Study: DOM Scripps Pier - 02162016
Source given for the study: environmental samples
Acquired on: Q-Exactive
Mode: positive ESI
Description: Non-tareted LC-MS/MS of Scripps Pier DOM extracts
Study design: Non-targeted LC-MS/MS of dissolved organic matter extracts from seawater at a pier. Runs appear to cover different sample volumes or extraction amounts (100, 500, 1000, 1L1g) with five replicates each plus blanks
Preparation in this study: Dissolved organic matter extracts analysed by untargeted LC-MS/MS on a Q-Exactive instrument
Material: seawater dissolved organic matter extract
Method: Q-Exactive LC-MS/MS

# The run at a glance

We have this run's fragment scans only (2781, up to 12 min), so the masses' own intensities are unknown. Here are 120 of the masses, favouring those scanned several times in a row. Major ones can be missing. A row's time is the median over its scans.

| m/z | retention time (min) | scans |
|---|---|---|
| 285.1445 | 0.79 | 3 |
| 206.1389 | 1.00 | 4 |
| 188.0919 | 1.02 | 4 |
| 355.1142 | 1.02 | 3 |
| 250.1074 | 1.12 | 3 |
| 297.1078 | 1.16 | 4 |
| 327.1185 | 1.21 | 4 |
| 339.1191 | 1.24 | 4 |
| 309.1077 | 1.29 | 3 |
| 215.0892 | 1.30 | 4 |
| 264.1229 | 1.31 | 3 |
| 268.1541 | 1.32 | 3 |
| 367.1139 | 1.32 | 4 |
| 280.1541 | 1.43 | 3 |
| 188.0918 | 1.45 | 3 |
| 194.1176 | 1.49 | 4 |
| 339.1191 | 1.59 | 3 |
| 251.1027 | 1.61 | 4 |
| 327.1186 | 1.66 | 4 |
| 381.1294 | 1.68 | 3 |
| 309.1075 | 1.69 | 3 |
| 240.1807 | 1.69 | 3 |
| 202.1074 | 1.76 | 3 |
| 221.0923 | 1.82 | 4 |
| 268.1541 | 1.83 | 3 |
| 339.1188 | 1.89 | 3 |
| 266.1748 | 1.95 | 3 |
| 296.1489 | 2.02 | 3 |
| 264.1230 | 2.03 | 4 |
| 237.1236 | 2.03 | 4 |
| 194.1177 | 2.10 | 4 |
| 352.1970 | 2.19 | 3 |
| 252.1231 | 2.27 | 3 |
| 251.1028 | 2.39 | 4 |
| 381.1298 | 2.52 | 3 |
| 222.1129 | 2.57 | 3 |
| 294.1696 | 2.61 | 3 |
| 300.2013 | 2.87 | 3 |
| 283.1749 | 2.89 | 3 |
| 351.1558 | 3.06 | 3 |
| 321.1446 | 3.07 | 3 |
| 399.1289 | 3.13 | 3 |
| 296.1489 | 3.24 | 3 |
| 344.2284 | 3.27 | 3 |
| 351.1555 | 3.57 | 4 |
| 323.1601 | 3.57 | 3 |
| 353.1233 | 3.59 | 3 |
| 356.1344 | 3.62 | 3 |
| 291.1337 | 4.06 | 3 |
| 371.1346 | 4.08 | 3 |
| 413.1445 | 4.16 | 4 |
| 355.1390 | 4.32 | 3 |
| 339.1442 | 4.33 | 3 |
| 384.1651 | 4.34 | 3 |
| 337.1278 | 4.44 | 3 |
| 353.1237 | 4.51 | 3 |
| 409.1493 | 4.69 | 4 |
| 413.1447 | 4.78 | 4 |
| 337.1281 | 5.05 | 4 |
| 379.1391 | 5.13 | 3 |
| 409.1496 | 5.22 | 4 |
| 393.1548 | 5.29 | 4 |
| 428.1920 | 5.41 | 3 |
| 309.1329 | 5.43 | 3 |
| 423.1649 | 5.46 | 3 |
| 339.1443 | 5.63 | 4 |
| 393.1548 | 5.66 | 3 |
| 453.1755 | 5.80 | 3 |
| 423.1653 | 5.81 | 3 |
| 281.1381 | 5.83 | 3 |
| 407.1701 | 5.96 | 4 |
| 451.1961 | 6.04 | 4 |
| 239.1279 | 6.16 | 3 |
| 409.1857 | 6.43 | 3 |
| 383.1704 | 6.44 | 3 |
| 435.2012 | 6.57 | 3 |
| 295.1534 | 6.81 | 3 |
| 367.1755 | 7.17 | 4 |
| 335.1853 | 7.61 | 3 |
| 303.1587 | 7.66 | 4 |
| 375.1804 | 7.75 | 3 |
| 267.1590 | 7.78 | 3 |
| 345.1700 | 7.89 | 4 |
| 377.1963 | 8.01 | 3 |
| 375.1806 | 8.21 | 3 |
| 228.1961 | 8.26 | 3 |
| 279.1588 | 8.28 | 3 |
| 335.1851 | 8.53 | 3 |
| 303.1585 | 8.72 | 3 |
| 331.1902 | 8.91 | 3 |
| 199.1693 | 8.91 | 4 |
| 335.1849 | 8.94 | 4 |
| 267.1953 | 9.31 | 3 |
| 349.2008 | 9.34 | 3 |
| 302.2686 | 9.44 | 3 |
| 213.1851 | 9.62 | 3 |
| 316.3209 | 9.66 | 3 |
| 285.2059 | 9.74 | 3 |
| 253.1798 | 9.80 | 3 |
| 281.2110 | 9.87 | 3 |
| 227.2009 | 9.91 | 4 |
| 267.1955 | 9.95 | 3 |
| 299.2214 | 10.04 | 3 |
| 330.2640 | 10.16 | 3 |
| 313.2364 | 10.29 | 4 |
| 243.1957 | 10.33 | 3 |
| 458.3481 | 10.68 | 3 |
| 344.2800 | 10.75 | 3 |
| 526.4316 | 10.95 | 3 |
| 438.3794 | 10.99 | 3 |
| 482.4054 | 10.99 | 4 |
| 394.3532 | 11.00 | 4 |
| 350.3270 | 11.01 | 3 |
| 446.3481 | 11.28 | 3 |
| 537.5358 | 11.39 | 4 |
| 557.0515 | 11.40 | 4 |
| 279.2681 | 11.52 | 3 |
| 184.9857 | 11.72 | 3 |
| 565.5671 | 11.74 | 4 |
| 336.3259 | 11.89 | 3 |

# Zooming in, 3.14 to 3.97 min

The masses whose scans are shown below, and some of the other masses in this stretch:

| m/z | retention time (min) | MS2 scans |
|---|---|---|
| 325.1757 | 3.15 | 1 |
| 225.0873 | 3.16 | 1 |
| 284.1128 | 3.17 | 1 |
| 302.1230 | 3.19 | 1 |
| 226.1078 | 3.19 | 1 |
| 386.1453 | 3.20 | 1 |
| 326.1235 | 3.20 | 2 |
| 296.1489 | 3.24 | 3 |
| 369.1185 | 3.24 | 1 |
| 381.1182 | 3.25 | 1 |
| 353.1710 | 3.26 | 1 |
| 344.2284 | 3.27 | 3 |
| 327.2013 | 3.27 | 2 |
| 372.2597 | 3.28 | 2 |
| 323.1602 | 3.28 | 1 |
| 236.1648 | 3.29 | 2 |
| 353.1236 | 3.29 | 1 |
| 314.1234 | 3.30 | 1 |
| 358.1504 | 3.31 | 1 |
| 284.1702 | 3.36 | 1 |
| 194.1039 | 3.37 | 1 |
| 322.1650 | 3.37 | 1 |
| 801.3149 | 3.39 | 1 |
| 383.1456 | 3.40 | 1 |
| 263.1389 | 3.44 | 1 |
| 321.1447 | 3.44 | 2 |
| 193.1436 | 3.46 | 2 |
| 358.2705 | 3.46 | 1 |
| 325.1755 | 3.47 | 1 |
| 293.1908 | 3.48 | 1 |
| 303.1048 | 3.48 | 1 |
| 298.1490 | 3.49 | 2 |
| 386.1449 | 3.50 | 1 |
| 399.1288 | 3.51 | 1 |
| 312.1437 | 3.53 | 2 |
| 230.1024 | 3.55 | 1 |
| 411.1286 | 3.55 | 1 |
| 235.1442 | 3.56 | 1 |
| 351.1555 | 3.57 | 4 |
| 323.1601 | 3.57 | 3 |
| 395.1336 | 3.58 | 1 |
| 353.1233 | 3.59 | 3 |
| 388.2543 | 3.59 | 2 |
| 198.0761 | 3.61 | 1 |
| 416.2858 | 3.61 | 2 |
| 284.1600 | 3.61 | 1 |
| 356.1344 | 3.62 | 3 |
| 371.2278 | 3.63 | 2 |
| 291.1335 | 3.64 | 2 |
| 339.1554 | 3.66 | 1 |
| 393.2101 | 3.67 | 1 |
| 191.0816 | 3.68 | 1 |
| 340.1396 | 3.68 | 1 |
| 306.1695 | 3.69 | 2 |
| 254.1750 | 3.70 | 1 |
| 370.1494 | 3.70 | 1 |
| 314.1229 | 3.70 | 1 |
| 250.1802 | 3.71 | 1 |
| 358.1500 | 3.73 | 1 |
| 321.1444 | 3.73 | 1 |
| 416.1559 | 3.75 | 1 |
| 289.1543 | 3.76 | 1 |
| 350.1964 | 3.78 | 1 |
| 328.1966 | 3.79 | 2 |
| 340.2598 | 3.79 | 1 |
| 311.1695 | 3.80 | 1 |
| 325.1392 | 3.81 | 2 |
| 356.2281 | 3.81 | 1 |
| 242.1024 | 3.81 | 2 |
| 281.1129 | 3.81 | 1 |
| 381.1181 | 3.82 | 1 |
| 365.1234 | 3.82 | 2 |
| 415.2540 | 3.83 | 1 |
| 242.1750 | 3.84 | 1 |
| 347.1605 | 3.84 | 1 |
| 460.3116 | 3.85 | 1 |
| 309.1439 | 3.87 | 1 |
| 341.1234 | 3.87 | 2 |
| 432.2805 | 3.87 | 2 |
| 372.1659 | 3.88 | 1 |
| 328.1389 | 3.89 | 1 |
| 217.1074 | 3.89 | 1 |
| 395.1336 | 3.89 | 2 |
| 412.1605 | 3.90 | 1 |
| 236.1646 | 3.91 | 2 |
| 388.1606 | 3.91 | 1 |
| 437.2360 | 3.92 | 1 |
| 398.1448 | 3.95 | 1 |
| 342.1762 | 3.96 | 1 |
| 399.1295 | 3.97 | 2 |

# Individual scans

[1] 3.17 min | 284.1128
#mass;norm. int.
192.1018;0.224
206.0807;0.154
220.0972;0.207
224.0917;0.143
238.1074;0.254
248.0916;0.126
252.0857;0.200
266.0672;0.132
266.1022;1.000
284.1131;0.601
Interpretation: C13H18NO6+; most likely C13H17NO6 as [M+H]+. No structure assigned. (p = 0.83).
Peaks:
  192.1018 = C11H14NO2+
  206.0807 = C11H12NO3+
  220.0972 = C12H14NO3+
  224.0917 = C11H14NO4+
  238.1074 = C12H16NO4+
  248.0916 = C13H14NO4+
  266.1022 = C13H16NO5+
  284.1131 = precursor

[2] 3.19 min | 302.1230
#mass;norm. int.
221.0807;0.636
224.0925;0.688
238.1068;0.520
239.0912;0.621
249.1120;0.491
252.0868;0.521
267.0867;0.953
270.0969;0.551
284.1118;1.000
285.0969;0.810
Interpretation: Tentative composition C13H20NO7+. (p = 0.89).
Peaks:
  221.0807 = C12H13O4+
  224.0925 = C11H14NO4+
  238.1068 = C12H16NO4+
  239.0912 = C12H15O5+
  252.0868 = C12H14NO5+
  267.0867 = C13H15O6+
  270.0969 = C12H16NO6+
  285.0969 = C13H17O7+

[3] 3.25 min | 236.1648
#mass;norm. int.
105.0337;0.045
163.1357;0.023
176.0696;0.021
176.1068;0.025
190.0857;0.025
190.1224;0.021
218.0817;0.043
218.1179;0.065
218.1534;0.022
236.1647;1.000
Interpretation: Composition C14H22NO2+; not identified further.

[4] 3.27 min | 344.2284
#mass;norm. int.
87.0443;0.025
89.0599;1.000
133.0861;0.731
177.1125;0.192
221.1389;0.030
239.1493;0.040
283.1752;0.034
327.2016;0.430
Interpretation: heptaethylene glycol, OCCOCCOCCOCCOCCOCCOCCO; C14H30O8, [M+NH4]+. No standard was run. (p = 0.96). Class: Organooxygen compounds.
Candidates for C14H30O8 [M+NH4]+, with the chance of each:
  96% heptaethylene glycol, OCCOCCOCCOCCOCCOCCOCCO
  4% not listed
Peaks:
  89.0599 = C4H9O2+ from *CCOCCO
  133.0861 = C6H13O3+ from *CCOCCOCCO
  177.1125 = C8H17O4+ from *CCOCCOCCOCCO
  327.2016 = C14H31O8+

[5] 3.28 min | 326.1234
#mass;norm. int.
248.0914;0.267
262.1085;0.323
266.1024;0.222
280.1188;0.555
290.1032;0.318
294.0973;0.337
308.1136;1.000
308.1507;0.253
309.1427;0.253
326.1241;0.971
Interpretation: C15H20NO7+; most likely C15H19NO7 as [M+H]+. No structure assigned. (p = 0.87).
Peaks:
  248.0914 = C13H14NO4+
  262.1085 = C14H16NO4+
  266.1024 = C13H16NO5+
  280.1188 = C14H18NO5+
  290.1032 = C15H16NO5+
  294.0973 = C14H16NO6+
  308.1136 = C15H18NO6+
  326.1241 = precursor

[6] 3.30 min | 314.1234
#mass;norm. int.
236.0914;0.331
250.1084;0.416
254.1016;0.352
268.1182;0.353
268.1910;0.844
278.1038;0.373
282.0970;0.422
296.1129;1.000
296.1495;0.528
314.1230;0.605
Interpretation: Composition C14H20NO7+; not identified further. (p = 1.00).
Peaks:
  236.0914 = C12H14NO4+
  250.1084 = C13H16NO4+
  268.1182 = C13H18NO5+
  282.0970 = C13H16NO6+
  296.1129 = C14H18NO6+
  314.1230 = precursor

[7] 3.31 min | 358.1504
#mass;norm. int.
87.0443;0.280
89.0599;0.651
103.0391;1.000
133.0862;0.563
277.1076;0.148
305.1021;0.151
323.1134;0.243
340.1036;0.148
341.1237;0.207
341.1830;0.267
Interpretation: Composition C16H24NO8+; not identified further. (p = 1.00).
Peaks:
  87.0443 = C4H7O2+
  89.0599 = C4H9O2+
  103.0391 = C4H7O3+
  133.0862 = C6H13O3+
  277.1076 = C15H17O5+
  305.1021 = C16H17O6+
  323.1134 = C16H19O7+
  341.1237 = C16H21O8+

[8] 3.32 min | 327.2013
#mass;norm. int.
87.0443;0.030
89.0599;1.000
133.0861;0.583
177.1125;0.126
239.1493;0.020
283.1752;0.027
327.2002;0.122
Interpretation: Appears at about the same time as scan 4, and the two masses fit one molecule, C14H30O8, as [M+NH4]+ there and [M+H]+ here. That would make the ion C14H31O8+.
Peaks:
  89.0599 = C4H9O2+
  133.0861 = C6H13O3+
  177.1125 = C8H17O4+
  327.2002 = precursor

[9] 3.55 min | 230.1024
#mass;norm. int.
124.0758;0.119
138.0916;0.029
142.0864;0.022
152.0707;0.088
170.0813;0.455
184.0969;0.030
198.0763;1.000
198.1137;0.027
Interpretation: C10H16NO5+; most likely C10H15NO5 as [M+H]+. No structure assigned. (p = 0.95).
Peaks:
  124.0758 = C7H10NO+
  152.0707 = C8H10NO2+
  170.0813 = C8H12NO3+
  198.0763 = C9H12NO4+

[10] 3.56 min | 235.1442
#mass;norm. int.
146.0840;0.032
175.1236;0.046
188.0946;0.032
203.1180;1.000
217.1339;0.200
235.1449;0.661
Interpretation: C13H19N2O2+; most likely C13H18N2O2 as [M+H]+. No structure assigned. (p = 0.73).
Peaks:
  175.1236 = C11H15N2+
  203.1180 = C12H15N2O+
  217.1339 = C13H17N2O+
  235.1449 = precursor

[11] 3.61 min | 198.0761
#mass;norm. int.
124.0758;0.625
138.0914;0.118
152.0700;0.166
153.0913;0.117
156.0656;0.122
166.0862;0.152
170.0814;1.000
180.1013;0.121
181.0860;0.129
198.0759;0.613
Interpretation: Composition C9H12NO4+; not identified further. (p = 1.00).
Peaks:
  124.0758 = C7H10NO+
  152.0700 = C8H10NO2+
  156.0656 = C7H10NO3+
  170.0814 = C8H12NO3+
  198.0759 = precursor

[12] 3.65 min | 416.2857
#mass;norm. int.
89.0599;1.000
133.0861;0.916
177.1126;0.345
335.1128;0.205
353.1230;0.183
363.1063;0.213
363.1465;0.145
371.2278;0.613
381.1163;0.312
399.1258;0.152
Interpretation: C18H42NO9+; most likely C18H38O9 as [M+NH4]+. No structure assigned. (p = 0.93).
Peaks:
  89.0599 = C4H9O2+
  133.0861 = C6H13O3+
  177.1126 = C8H17O4+
  371.2278 = C16H35O9+

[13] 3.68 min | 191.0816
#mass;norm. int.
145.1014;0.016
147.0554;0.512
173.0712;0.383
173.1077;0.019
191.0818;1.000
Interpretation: C10H11N2O2+; most likely C10H10N2O2 as [M+H]+. No structure assigned. (p = 0.90).
Candidates for C10H10N2O2 [M+H]+, with the chance of each:
  10% 3-(2-Hydroxyethyl)quinazolin-4(3H)-one, O=c1c2ccccc2ncn1CCO
  5% 2-[(1S)-1-hydroxyethyl]-1H-quinazolin-4-one, CC(O)c1nc(O)c2ccccc2n1
  85% not listed
Peaks:
  147.0554 = C8H7N2O+
  173.0712 = C10H9N2O+
  191.0818 = precursor

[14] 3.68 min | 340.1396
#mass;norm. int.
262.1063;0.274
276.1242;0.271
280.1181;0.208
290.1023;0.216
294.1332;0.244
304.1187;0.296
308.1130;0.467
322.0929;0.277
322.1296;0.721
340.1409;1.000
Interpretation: Composition C16H22NO7+; not identified further. (p = 1.00).
Peaks:
  276.1242 = C15H18NO4+
  280.1181 = C14H18NO5+
  290.1023 = C15H16NO5+
  294.1332 = C15H20NO5+
  304.1187 = C16H18NO5+
  308.1130 = C15H18NO6+
  322.1296 = C16H20NO6+
  340.1409 = precursor

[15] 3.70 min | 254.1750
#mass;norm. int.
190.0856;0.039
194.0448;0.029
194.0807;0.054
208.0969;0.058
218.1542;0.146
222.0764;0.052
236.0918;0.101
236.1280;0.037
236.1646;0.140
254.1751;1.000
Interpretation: Composition C14H24NO3+; not identified further.

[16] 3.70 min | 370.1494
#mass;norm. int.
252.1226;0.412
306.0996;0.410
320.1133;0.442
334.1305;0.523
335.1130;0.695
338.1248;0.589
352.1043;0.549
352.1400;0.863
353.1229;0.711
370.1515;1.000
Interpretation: Tentative composition C17H24NO8+. (p = 0.89).
Peaks:
  252.1226 = C13H18NO4+
  320.1133 = C16H18NO6+
  335.1130 = C17H19O7+
  338.1248 = C16H20NO7+
  352.1400 = C17H22NO7+
  353.1229 = C17H21O8+
  370.1515 = precursor

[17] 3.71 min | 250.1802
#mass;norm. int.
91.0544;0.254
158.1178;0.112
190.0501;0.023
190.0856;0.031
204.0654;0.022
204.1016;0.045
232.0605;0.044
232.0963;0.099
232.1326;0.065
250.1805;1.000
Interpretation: Composition C15H24NO2+; not identified further. (p = 0.99).
Candidates for C15H23NO2 [M+H]+, with the chance of each:
  27% 8-(benzylamino)octanoic acid, O=C(O)CCCCCCCNCc1ccccc1
  10% 6-(1-phenylpropan-2-ylamino)hexanoic acid, CC(Cc1ccccc1)NCCCCCC(=O)O
  63% not listed
Peaks:
  91.0544 = C7H7+
  158.1178 = C8H16NO2+
  250.1805 = precursor

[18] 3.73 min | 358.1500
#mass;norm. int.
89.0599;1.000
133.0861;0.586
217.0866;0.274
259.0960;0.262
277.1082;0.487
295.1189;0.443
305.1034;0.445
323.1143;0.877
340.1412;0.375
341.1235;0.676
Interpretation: Composition C16H24NO8+; not identified further. (p = 1.00).
Peaks:
  89.0599 = C4H9O2+
  133.0861 = C6H13O3+
  217.0866 = C13H13O3+
  259.0960 = C15H15O4+
  277.1082 = C15H17O5+
  295.1189 = C15H19O6+
  305.1034 = C16H17O6+
  341.1235 = C16H21O8+

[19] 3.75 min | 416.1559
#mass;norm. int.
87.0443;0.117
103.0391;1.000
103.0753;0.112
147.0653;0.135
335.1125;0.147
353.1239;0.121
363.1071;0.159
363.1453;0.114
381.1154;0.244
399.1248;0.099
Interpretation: C18H26NO10+; most likely C18H22O10 as [M+NH4]+. No structure assigned. (p = 0.84).
Peaks:
  87.0443 = C4H7O2+
  103.0391 = C4H7O3+
  103.0753 = C5H11O2+
  147.0653 = C6H11O4+
  335.1125 = C17H19O7+
  353.1239 = C17H21O8+
  363.1071 = C18H19O8+

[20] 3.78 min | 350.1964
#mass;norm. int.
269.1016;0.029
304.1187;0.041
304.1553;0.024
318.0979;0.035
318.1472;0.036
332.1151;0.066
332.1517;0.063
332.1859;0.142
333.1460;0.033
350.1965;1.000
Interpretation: Neutral losses: H2O to 332.1859, C2H6O to 304.1553. No formula scored well. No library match.

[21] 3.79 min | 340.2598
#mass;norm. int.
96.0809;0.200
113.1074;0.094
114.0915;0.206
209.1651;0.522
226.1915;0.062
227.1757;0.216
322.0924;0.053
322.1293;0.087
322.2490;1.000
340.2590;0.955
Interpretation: [M+H]+ of C18H33N3O3; best candidate, uncertain: O=C1CCCCCNC(=O)CCCCCNC(=O)CCCCCN1. (p = 0.67). Class: Lactams.
Candidates, with the chance of each:
  67% O=C1CCCCCNC(=O)CCCCCNC(=O)CCCCCN1 as [M+H]+
  3% 6-[6-(6-aminohexanoylamino)hexanoylamino]hexanoic acid, NCCCCCC(=O)NCCCCCC(=O)NCCCCCC(=O)O as [M+H-H2O]+
  30% not listed
Peaks:
  96.0809 = C6H10N+
  113.1074 = C6H13N2+
  114.0915 = C6H12NO+
  209.1651 = C12H21N2O+
  226.1915 = C12H24N3O+
  227.1757 = C12H23N2O2+
  322.2490 = C18H32N3O2+
  340.2590 = precursor

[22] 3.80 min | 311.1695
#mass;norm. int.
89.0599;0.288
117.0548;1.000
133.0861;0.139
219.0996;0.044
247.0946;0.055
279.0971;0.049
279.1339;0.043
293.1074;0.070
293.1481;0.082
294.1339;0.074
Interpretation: Tentatively COC(=O)COCCOCCOCCOCCOCCO or a related isomer (C13H26O8, [M+H]+). (p = 0.51).
Candidates for C13H26O8 [M+H]+, with the chance of each:
  21% COC(=O)COCCOCCOCCOCCOCCO
  79% not listed
Peaks:
  89.0599 = C4H9O2+
  117.0548 = C5H9O3+
  133.0861 = C6H13O3+

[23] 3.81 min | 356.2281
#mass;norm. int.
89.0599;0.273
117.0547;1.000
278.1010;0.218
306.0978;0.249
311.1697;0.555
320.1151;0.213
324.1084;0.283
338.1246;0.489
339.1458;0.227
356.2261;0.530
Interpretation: Neutral losses: C2H7N to 311.1697. Fragments with one fitting formula: 117.0547 C5H9O3+, 89.0599 C4H9O2+. Commonly read as 89.0599 (polyethylene glycol unit), though other structures fit. No formula scored well. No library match.

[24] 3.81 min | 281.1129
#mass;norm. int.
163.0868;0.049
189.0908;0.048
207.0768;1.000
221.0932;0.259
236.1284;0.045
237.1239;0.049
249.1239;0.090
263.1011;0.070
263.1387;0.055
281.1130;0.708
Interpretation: C13H17N2O5+; most likely C13H16N2O5 as [M+H]+. No structure assigned. (p = 0.87).
Peaks:
  163.0868 = C9H11N2O+
  189.0908 = C12H13O2+
  207.0768 = C10H11N2O3+
  221.0932 = C11H13N2O3+
  237.1239 = C12H17N2O3+
  281.1130 = precursor

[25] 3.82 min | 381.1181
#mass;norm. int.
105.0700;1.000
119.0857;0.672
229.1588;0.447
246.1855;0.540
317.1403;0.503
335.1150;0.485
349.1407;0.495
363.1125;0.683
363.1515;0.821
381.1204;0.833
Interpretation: Appears at about the same time as scan 19, and together they fit one molecule, C18H22O10, as [M+NH4]+ there and [M+H-H2O]+ here. The ion is then C18H21O9+.

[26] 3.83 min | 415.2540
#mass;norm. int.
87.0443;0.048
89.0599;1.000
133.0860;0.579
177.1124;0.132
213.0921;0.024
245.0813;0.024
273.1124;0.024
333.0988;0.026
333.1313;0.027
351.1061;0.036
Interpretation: Likely Nonaethylene glycol, OCCOCCOCCOCCOCCOCCOCCOCCOCCO (C18H38O10, [M+H]+). (p = 0.88). Class: Organooxygen compounds.
Candidates for C18H38O10 [M+H]+, with the chance of each:
  88% Nonaethylene glycol, OCCOCCOCCOCCOCCOCCOCCOCCOCCO
  12% not listed
Peaks:
  87.0443 = C4H7O2+
  89.0599 = C4H9O2+ from *CCOCCO
  133.0860 = C6H13O3+ from *CCOCCOCCO
  177.1124 = C8H17O4+ from *CCOCCOCCOCCO

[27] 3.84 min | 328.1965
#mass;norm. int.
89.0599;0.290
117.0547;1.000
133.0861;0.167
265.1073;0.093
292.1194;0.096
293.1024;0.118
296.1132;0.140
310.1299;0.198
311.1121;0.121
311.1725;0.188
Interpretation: Comes out with scan 22, and the two masses fit one molecule, C13H26O8, as [M+H]+ there and [M+NH4]+ here. Tentatively COC(=O)COCCOCCOCCOCCOCCO or a related isomer (C13H26O8, [M+NH4]+). (p = 0.52).
Candidates for C13H26O8 [M+NH4]+, with the chance of each:
  23% COC(=O)COCCOCCOCCOCCOCCO
  77% not listed
Peaks:
  89.0599 = C4H9O2+
  117.0547 = C5H9O3+
  133.0861 = C6H13O3+

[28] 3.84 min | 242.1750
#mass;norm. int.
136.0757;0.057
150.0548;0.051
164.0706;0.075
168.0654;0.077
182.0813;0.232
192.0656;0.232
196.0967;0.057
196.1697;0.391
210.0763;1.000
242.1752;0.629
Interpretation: Tentative composition C13H24NO3+. Much of the strong signal is not assigned to this ion.

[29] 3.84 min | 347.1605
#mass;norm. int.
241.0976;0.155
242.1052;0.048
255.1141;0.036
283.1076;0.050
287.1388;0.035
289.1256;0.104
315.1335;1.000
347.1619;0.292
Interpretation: Tentatively COc1cc(-c2nc3c(n2O)C(=O)CC(C)(C)C3)cc(OC)c1OC or a related isomer (C18H22N2O5, [M+H]+). (p = 0.52).
Peaks:
  241.0976 = C14H13N2O2+
  283.1076 = C16H15N2O3+
  315.1335 = C17H19N2O4+
  347.1619 = precursor

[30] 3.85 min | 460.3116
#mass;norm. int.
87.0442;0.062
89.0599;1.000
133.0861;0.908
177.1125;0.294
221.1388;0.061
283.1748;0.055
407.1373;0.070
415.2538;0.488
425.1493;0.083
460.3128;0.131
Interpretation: C20H46NO10+; most likely C20H42O10 as [M+NH4]+. No structure assigned. (p = 0.95). Class: Organooxygen compounds.
Peaks:
  87.0442 = C4H7O2+
  89.0599 = C4H9O2+
  133.0861 = C6H13O3+
  177.1125 = C8H17O4+
  221.1388 = C10H21O5+
  283.1748 = C12H27O7+
  415.2538 = C18H39O10+
  460.3128 = precursor

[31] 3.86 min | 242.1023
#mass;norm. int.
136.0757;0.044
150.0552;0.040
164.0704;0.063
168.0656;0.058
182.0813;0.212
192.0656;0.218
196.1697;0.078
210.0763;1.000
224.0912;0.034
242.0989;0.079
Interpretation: C11H16NO5+; most likely C11H15NO5 as [M+H]+. No structure assigned. (p = 0.89).
Peaks:
  136.0757 = C8H10NO+
  150.0552 = C8H8NO2+
  164.0704 = C9H10NO2+
  168.0656 = C8H10NO3+
  182.0813 = C9H12NO3+
  192.0656 = C10H10NO3+
  210.0763 = C10H12NO4+

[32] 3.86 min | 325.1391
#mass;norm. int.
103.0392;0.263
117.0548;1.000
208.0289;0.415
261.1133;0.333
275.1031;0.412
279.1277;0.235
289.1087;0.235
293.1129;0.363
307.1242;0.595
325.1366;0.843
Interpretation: Neutral losses: CH4O to 293.1129. Fragments with one fitting formula: 117.0548 C5H9O3+, 103.0392 C4H7O3+. No formula scored well. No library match.

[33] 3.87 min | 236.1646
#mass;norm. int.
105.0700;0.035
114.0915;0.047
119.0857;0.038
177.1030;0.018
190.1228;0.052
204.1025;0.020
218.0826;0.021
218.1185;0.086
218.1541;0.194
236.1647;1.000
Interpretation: Composition C14H22NO2+; not identified further. (p = 1.00).
Peaks:
  105.0700 = C8H9+
  114.0915 = C6H12NO+
  119.0857 = C9H11+
  190.1228 = C12H16NO+
  218.1541 = C14H20NO+
  236.1647 = precursor

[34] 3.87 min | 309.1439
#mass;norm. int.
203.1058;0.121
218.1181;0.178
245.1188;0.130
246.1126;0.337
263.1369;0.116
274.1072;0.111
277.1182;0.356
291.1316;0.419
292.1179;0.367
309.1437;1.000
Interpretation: Composition C15H21N2O5+; not identified further. (p = 0.99).
Peaks:
  218.1181 = C13H16NO2+
  246.1126 = C14H16NO3+
  274.1072 = C15H16NO4+
  277.1182 = C14H17N2O4+
  292.1179 = C15H18NO5+
  309.1437 = precursor

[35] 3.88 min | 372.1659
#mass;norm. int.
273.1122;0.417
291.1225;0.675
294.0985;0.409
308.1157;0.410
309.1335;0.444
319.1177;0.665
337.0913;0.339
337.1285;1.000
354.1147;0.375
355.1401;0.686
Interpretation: Composition C17H26NO8+; not identified further. (p = 1.00).
Peaks:
  273.1122 = C16H17O4+
  291.1225 = C16H19O5+
  294.0985 = C14H16NO6+
  309.1335 = C16H21O6+
  319.1177 = C17H19O6+
  337.1285 = C17H21O7+
  355.1401 = C17H23O8+

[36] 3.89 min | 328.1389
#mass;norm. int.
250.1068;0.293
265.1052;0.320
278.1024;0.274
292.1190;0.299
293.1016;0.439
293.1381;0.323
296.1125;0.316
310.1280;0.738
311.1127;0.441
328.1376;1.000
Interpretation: Composition C15H22NO7+; not identified further. (p = 1.00).
Peaks:
  250.1068 = C13H16NO4+
  278.1024 = C14H16NO5+
  292.1190 = C15H18NO5+
  293.1016 = C15H17O6+
  296.1125 = C14H18NO6+
  310.1280 = C15H20NO6+
  311.1127 = C15H19O7+
  328.1376 = precursor

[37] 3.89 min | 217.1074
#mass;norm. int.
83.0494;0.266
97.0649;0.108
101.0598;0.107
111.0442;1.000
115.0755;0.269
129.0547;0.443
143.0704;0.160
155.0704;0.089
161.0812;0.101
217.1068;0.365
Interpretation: Composition C10H17O5+; not identified further. (p = 0.94).
Peaks:
  83.0494 = C5H7O+
  97.0649 = C6H9O+
  101.0598 = C5H9O2+
  111.0442 = C6H7O2+
  115.0755 = C6H11O2+
  129.0547 = C6H9O3+
  143.0704 = C7H11O3+
  155.0704 = C8H11O3+
  161.0812 = C7H13O4+
  217.1068 = precursor

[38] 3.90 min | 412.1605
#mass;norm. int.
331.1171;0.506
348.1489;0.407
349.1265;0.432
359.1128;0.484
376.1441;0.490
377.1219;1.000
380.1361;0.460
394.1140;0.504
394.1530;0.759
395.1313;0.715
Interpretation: No formula scored well. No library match.

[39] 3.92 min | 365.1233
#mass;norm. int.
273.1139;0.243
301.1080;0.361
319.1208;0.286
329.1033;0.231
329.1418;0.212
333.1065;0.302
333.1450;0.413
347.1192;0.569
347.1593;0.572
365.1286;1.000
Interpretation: Neutral losses: 2 H2O to 329.1033, CH2O2 + H2O to 301.1080. No formula scored well. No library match.

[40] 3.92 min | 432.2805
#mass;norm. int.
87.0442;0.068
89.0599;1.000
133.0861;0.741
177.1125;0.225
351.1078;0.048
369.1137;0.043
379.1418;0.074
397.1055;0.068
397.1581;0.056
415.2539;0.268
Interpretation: Elutes with scan 26, and the two masses fit one molecule, C18H38O10, as [M+H]+ there and [M+NH4]+ here. Likely Nonaethylene glycol, OCCOCCOCCOCCOCCOCCOCCOCCOCCO (C18H38O10, [M+NH4]+). (p = 0.84). Class: Organooxygen compounds.
Candidates for C18H38O10 [M+NH4]+, with the chance of each:
  84% Nonaethylene glycol, OCCOCCOCCOCCOCCOCCOCCOCCOCCO
  16% not listed
Peaks:
  87.0442 = C4H7O2+
  89.0599 = C4H9O2+ from *CCOCCO
  133.0861 = C6H13O3+ from *CCOCCOCCO
  177.1125 = C8H17O4+ from *CCOCCOCCOCCO
  415.2539 = C18H39O10+

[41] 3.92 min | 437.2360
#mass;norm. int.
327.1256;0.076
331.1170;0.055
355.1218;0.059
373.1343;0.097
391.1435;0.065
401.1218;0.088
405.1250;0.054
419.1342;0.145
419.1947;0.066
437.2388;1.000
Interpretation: Composition C18H38NaO10+; not identified further. Another ion of the same compound would help confirm this.

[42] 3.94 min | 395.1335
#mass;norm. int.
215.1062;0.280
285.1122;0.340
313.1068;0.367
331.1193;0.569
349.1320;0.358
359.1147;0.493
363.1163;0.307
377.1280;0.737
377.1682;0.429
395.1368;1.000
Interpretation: No formula scored well. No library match.

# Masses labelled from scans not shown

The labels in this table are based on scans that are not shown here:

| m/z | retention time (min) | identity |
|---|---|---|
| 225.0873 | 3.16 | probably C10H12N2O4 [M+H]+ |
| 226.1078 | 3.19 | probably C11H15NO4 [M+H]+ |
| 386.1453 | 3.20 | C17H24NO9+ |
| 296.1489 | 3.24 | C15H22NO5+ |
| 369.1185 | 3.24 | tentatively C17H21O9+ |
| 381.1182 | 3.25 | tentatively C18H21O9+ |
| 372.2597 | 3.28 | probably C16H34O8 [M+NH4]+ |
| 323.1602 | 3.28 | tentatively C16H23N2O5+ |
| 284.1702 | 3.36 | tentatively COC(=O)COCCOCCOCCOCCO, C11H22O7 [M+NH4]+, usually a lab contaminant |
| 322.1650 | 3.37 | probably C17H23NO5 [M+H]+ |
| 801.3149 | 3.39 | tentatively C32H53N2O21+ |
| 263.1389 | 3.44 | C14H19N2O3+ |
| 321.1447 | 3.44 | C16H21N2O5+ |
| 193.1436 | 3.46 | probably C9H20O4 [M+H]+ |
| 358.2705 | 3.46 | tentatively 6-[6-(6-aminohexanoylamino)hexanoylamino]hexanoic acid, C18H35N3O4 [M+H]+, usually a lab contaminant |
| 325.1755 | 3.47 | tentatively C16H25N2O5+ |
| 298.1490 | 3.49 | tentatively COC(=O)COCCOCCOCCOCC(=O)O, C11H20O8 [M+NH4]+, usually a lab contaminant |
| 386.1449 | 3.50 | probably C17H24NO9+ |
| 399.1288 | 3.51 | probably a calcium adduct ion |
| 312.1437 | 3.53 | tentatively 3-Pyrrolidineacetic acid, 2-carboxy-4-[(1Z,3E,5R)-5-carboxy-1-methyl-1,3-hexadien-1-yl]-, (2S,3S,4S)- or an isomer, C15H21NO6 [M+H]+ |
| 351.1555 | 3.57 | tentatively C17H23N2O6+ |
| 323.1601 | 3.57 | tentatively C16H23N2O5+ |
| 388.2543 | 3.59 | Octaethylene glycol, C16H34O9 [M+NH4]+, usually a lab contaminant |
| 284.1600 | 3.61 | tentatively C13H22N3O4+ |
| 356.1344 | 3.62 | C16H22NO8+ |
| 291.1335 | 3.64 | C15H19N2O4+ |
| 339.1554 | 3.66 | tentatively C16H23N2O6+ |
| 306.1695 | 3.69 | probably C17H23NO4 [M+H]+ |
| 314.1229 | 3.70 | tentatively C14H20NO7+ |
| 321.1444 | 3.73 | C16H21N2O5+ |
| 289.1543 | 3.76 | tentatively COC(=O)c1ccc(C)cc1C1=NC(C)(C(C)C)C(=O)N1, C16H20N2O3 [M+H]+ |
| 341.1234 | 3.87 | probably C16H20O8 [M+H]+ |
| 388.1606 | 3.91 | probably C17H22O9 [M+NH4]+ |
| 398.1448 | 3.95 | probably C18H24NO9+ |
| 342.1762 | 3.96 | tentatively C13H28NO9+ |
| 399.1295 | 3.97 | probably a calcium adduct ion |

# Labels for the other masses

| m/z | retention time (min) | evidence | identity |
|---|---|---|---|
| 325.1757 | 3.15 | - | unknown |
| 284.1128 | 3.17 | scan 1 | probably C13H17NO6 [M+H]+ |
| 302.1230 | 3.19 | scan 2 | tentatively C13H20NO7+ |
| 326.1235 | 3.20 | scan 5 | probably C15H19NO7 [M+H]+ |
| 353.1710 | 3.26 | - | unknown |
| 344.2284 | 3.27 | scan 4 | heptaethylene glycol, C14H30O8 [M+NH4]+, usually a lab contaminant |
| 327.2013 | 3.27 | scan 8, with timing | probably [M+H]+ of the molecule that gives 344.2284 (heptaethylene glycol), usually a lab contaminant |
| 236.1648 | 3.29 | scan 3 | probably C14H22NO2+ |
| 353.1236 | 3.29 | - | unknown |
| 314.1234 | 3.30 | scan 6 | C14H20NO7+ |
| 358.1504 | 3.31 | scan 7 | C16H24NO8+ |
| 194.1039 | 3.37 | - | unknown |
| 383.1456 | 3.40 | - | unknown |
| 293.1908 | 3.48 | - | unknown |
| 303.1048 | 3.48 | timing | probably [M+Na]+ of the molecule that gives 298.1490 (tentatively COC(=O)COCCOCCOCCOCC(=O)O), usually a lab contaminant |
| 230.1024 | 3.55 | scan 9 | probably C10H15NO5 [M+H]+ |
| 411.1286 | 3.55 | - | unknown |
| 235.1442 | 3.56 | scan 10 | probably C13H18N2O2 [M+H]+ |
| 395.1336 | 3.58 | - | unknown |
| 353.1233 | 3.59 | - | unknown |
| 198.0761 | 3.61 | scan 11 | C9H12NO4+ |
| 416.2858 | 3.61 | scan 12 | probably C18H38O9 [M+NH4]+ |
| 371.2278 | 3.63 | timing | probably [M+H]+ of the molecule that gives 388.2543 (Octaethylene glycol), usually a lab contaminant |
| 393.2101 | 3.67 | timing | probably [M+Na]+ of the molecule that gives 388.2543 (Octaethylene glycol), usually a lab contaminant |
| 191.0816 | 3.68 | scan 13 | probably C10H10N2O2 [M+H]+ |
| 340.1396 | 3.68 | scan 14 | C16H22NO7+ |
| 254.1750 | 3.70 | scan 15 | probably C14H24NO3+ |
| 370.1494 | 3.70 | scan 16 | tentatively C17H24NO8+ |
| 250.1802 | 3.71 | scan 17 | C15H24NO2+ |
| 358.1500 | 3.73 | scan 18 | C16H24NO8+ |
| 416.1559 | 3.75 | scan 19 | probably C18H22O10 [M+NH4]+ |
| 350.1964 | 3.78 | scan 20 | unknown |
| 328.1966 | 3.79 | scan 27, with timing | probably [M+NH4]+ of the molecule that gives 311.1695 (tentatively COC(=O)COCCOCCOCCOCCOCCO or an isomer), usually a lab contaminant |
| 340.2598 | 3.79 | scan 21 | tentatively O=C1CCCCCNC(=O)CCCCCNC(=O)CCCCCN1, C18H33N3O3 [M+H]+, usually a lab contaminant |
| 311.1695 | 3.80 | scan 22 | tentatively COC(=O)COCCOCCOCCOCCOCCO or an isomer, C13H26O8 [M+H]+, usually a lab contaminant |
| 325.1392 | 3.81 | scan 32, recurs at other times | unknown (perhaps background, or a peak's tail) |
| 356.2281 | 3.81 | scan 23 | unknown |
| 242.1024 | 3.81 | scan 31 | probably C11H15NO5 [M+H]+ |
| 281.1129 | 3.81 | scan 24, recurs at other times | probably C13H16N2O5 [M+H]+ (perhaps background, or a peak's tail) |
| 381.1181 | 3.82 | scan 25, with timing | probably [M+H-H2O]+ of the molecule that gives 416.1559 (C18H22O10) |
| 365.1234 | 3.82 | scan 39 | unknown |
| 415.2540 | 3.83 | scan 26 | likely Nonaethylene glycol, C18H38O10 [M+H]+, usually a lab contaminant |
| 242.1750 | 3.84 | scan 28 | tentatively C13H24NO3+ (the spectrum may be mixed) |
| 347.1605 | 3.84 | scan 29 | tentatively COc1cc(-c2nc3c(n2O)C(=O)CC(C)(C)C3)cc(OC)c1OC or an isomer, C18H22N2O5 [M+H]+ |
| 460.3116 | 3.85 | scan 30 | probably C20H42O10 [M+NH4]+ |
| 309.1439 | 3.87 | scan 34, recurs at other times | C15H21N2O5+ (perhaps background, or a peak's tail) |
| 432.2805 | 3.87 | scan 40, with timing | probably [M+NH4]+ of the molecule that gives 415.2540 (likely Nonaethylene glycol), usually a lab contaminant |
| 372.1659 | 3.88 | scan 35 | C17H26NO8+ |
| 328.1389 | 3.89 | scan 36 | C15H22NO7+ |
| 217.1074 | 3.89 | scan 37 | C10H17O5+ |
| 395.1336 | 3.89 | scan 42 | unknown |
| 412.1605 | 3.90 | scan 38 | unknown |
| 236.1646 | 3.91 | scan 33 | C14H22NO2+ |
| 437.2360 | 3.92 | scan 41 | probably C18H38NaO10+ |

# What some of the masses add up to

- At 3.27 min, 2 masses probably come from one molecule, heptaethylene glycol (C14H30O8), usually a lab contaminant: 344.2284 [M+NH4]+ and 327.2013 [M+H]+.
- At 3.49 min, 2 masses probably come from one molecule, tentatively COC(=O)COCCOCCOCCOCC(=O)O (C11H20O8), usually a lab contaminant: 298.1490 [M+NH4]+ and 303.1048 [M+Na]+.
- At 3.59 min, 3 masses probably come from one molecule, Octaethylene glycol (C16H34O9), usually a lab contaminant: 388.2543 [M+NH4]+, 371.2278 [M+H]+ and 393.2101 [M+Na]+.
- At 3.75 min, 2 masses probably come from one molecule, C18H22O10: 416.1559 [M+NH4]+ and 381.1181 [M+H-H2O]+.
- At 3.80 min, 2 masses probably come from one molecule, tentatively COC(=O)COCCOCCOCCOCCOCCO or an isomer (C13H26O8), usually a lab contaminant: 311.1695 [M+H]+ and 328.1966 [M+NH4]+.
- At 3.83 min, 2 masses probably come from one molecule, likely Nonaethylene glycol (C18H38O10), usually a lab contaminant: 415.2540 [M+H]+ and 432.2805 [M+NH4]+.